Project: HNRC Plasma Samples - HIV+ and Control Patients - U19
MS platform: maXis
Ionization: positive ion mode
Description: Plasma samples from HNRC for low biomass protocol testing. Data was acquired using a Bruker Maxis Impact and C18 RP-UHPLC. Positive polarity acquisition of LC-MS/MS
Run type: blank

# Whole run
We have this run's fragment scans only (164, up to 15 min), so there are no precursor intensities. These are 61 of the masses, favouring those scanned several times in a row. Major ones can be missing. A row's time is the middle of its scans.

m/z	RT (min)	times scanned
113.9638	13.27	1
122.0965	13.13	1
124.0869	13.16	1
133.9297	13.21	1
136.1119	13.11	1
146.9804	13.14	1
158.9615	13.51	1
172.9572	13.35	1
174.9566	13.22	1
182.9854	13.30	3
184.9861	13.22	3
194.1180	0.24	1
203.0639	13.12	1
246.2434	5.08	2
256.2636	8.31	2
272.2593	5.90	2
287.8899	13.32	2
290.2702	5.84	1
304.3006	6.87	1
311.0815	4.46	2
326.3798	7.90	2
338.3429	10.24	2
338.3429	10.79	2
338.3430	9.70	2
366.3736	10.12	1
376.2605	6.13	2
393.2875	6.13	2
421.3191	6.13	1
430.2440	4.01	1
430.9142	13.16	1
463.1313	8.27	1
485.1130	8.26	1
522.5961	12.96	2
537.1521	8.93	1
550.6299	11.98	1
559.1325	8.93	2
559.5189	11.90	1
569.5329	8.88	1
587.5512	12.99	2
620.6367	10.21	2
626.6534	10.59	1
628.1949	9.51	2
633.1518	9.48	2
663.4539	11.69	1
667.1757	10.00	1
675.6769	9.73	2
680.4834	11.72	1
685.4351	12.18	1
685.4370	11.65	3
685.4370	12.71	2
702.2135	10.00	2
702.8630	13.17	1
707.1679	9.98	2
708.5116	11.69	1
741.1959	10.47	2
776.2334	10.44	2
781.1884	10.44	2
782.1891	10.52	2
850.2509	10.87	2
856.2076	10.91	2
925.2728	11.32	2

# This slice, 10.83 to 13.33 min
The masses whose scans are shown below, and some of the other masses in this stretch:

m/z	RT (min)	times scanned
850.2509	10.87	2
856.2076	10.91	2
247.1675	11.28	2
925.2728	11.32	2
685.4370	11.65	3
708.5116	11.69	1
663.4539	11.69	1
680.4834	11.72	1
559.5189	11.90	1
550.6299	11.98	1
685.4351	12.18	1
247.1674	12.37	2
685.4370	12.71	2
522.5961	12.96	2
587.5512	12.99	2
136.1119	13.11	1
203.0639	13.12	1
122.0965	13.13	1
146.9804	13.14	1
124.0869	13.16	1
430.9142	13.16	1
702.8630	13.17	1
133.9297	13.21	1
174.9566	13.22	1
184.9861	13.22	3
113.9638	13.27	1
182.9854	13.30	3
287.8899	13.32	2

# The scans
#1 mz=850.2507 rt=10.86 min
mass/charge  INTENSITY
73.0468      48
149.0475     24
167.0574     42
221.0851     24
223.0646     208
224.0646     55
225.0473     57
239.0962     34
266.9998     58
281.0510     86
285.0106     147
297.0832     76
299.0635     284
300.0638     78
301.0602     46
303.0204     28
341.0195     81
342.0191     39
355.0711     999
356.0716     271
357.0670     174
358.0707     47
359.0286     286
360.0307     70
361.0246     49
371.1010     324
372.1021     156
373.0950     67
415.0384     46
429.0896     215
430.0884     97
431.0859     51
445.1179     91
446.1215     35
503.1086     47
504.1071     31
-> Reads as siloxane background ion.

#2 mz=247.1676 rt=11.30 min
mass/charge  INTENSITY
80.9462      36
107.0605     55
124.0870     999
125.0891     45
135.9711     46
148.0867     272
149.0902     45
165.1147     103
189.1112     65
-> Tentative composition C12H19N6+.
Fragment ions: m/z 148.0867 C8H10N3+ (C4H9N3 lost) | m/z 124.0870 C6H10N3+ (C6H9N3 lost) | m/z 107.0605 C6H7N2+ (C6H12N4 lost)

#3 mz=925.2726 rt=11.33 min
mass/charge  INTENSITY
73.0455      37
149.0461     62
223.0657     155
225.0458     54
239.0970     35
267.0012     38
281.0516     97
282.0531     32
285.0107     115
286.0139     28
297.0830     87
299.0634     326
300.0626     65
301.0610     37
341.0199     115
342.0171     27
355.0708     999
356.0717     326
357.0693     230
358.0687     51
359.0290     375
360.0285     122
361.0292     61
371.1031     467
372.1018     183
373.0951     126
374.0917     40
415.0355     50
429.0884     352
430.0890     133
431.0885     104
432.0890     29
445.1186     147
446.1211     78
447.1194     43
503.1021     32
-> Reads as siloxane background ion.

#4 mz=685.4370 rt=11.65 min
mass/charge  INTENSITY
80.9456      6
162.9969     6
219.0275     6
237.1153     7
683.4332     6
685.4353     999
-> Ion formula C42H63NaO4P+; adduct and structure open. Another ion of the same compound would help confirm this.

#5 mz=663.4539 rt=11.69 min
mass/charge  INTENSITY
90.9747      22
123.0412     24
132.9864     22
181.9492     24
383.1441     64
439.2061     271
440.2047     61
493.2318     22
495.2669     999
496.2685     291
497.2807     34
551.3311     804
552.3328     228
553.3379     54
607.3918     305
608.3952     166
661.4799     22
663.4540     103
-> [M+H]+ of Tris(2,4-di-tert-butylphenyl)phosphate (C42H63O4P); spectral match. c1cc(OP(=O)(Oc2ccc(C(C)(C)C)cc2C(C)(C)C)Oc2ccc(C(C)(C)C)cc2C(C)(C)C)c(C(C)(C)C)cc1C(C)(C)C. Compound class: Organic phosphoric acids and derivatives.
Fragment ions: m/z 663.4540 C42H64O4P+ precursor | m/z 608.3952 C38H57O4P+• | m/z 607.3918 C38H56O4P+ (C4H8 lost) | m/z 551.3311 C34H48O4P+ (C8H16 lost) | m/z 495.2669 C30H40O4P+ (C12H24 lost)

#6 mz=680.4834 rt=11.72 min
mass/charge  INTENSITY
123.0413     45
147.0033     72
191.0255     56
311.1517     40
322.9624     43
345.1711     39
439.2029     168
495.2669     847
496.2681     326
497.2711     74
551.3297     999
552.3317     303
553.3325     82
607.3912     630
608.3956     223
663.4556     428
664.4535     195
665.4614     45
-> Appears at about the same time as scan 5, and the two masses fit one molecule, C42H63O4P, as [M+H]+ there and [M+NH4]+ here. Likely Tris(2,4-di-tert-butylphenyl)phosphate, CC(C)(C)c1ccc(OP(=O)(Oc2ccc(C(C)(C)C)cc2C(C)(C)C)Oc2ccc(C(C)(C)C)cc2C(C)(C)C)c(C(C)(C)C)c1 (C42H63O4P, [M+NH4]+). Class: Organic phosphoric acids and derivatives.
Fragment ions: m/z 663.4556 C42H64O4P+ (NH3 lost) | m/z 607.3912 C38H56O4P+ (C4H11N lost) | m/z 551.3297 C34H48O4P+ (C8H19N lost) | m/z 495.2669 C30H40O4P+ (C12H27N lost) | m/z 439.2029 C26H32O4P+
Possible structures for C42H63O4P [M+NH4]+ (probability): 80% Tris(2,4-di-tert-butylphenyl)phosphate, CC(C)(C)c1ccc(OP(=O)(Oc2ccc(C(C)(C)C)cc2C(C)(C)C)Oc2ccc(C(C)(C)C)cc2C(C)(C)C)c(C(C)(C)C)c1 | 20% other

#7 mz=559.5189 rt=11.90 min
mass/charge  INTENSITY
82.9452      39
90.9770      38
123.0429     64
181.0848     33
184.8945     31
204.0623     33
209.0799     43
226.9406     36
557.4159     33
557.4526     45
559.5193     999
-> Ion formula C34H68N2NaO2+; adduct and structure open. Another ion of the same compound would help confirm this.

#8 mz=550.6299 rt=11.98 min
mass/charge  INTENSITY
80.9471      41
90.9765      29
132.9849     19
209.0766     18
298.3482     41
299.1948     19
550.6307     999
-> Reads as inorganic or metal-containing ion.

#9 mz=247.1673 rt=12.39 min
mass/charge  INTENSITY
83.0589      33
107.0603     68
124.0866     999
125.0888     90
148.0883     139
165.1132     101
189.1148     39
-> Tentative composition C12H19N6+.
Fragment ions: m/z 165.1132 C8H13N4+ (C4H6N2 lost) | m/z 124.0866 C6H10N3+ (C6H9N3 lost) | m/z 107.0603 C6H7N2+ (C6H12N4 lost)

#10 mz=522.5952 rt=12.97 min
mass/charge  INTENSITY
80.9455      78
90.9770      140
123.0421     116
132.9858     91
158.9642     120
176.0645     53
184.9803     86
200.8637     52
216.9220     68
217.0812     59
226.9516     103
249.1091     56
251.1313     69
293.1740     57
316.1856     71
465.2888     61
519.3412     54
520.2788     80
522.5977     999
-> Tentative composition C36H76N+. A better scan would help confirm this.

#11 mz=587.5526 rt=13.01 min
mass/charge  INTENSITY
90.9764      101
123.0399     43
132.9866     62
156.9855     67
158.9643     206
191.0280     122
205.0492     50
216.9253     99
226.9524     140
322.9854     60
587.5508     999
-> Reads as inorganic or metal-containing ion.

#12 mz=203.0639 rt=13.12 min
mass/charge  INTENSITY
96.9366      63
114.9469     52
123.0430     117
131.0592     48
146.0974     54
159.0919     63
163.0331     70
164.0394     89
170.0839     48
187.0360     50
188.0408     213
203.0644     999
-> Tentative composition C11H11N2S+. The call may need more than this one scan.
Fragment ions: m/z 203.0644 C11H11N2S+ precursor | m/z 188.0408 C10H8N2S+• | m/z 170.0839 C11H10N2+• | m/z 164.0394 C8H8N2S+• | m/z 163.0331 C8H7N2S+ (C3H4 lost) | m/z 159.0919 C10H11N2+ (CS lost)
Possible structures (probability): 20% 1,6-dimethyl-[1,3]thiazolo[3,2-a]benzimidazole, Cc1ccc2c(c1)nc1scc(C)n12 as [M+H]+ | 11% 1,4-dimethyl-[1,3]thiazolo[3,2-a]benzimidazol-4-ium, Cc1csc2n1c1ccccc1[n+]2C as [M]+ | 7% Cc1ccc2nc3scc(C)n3c2c1 as [M+H]+ (in silico) | 62% other

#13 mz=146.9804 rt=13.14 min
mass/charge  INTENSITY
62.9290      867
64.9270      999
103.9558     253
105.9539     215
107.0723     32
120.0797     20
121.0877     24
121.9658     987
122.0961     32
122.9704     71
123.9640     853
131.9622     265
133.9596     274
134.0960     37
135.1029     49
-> Reads as inorganic or metal-containing ion.

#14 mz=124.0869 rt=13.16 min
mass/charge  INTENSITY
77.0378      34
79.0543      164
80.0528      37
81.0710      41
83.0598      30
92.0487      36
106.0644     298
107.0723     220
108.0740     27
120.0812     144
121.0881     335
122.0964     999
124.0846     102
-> Ion formula C6H10N3+; adduct and structure open. Possibly formed in the source. Some main peaks are unassigned, so the spectrum may be mixed.

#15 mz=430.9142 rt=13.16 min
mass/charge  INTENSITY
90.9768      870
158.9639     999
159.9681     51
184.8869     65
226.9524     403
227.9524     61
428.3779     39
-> Reads as salt cluster ion.

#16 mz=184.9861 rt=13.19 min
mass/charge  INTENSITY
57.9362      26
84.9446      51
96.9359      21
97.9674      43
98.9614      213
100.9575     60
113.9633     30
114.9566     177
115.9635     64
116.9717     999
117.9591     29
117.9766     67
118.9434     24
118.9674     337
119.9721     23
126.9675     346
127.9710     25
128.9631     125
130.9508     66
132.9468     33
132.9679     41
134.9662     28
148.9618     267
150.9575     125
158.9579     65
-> Reads as inorganic or metal-containing ion.

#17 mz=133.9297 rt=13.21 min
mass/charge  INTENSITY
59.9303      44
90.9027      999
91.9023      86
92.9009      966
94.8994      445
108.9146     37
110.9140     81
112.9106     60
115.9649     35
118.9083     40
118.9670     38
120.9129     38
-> Reads as inorganic or metal-containing ion.

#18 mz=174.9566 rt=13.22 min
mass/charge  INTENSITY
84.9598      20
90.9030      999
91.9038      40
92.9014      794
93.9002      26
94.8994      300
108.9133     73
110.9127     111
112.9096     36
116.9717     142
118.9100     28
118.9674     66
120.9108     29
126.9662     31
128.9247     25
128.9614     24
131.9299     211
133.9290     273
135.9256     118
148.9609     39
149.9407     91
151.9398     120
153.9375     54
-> Reads as inorganic or metal-containing ion.

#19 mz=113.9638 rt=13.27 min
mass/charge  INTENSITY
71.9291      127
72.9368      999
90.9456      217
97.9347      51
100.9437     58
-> Reads as inorganic or metal-containing ion.

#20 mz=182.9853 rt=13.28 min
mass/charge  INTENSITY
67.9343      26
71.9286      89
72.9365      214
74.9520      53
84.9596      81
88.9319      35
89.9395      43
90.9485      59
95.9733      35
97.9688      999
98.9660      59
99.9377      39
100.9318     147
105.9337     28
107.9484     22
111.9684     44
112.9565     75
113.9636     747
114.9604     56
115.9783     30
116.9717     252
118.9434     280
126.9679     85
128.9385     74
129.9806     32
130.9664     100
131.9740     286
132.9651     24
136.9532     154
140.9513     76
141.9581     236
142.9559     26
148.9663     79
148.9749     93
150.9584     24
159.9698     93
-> Reads as inorganic or metal-containing ion.

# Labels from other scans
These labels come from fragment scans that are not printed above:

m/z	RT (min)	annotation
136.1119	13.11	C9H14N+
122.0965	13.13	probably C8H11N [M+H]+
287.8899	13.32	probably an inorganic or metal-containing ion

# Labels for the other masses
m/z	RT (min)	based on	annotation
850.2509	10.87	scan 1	probably a siloxane background ion
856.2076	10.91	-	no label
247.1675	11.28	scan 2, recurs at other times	tentatively C12H19N6+ (perhaps background, or a peak's tail)
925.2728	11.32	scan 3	probably a siloxane background ion
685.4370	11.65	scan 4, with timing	probably [M+Na]+ of the molecule that gives 663.4539 (putatively Tris(2,4-di-tert-butylphenyl)phosphate), usually a lab contaminant
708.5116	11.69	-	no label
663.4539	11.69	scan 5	putatively Tris(2,4-di-tert-butylphenyl)phosphate, C42H63O4P [M+H]+, usually a lab contaminant
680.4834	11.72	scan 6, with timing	probably [M+NH4]+ of the molecule that gives 663.4539 (putatively Tris(2,4-di-tert-butylphenyl)phosphate), usually a lab contaminant
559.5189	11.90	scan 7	probably C34H68N2NaO2+
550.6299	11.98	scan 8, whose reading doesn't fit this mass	no label
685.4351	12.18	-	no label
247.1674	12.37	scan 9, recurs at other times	tentatively C12H19N6+ (perhaps background, or a peak's tail)
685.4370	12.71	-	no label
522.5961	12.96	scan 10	tentatively C36H76N+
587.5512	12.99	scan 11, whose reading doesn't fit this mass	no label
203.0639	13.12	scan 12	tentatively C11H11N2S+
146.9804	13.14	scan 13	probably an inorganic or metal-containing ion
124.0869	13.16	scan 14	probably C6H10N3+ (the spectrum may be mixed)
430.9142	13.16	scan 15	probably a salt cluster ion
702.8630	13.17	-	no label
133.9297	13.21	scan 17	probably an inorganic or metal-containing ion
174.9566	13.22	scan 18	probably an inorganic or metal-containing ion
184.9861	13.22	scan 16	probably an inorganic or metal-containing ion
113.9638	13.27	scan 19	probably an inorganic or metal-containing ion
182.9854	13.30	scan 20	probably an inorganic or metal-containing ion

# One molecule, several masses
- At 11.69 min, 3 masses probably come from one molecule, putatively Tris(2,4-di-tert-butylphenyl)phosphate (C42H63O4P), usually a lab contaminant: 663.4539 [M+H]+, 685.4370 [M+Na]+ and 680.4834 [M+NH4]+.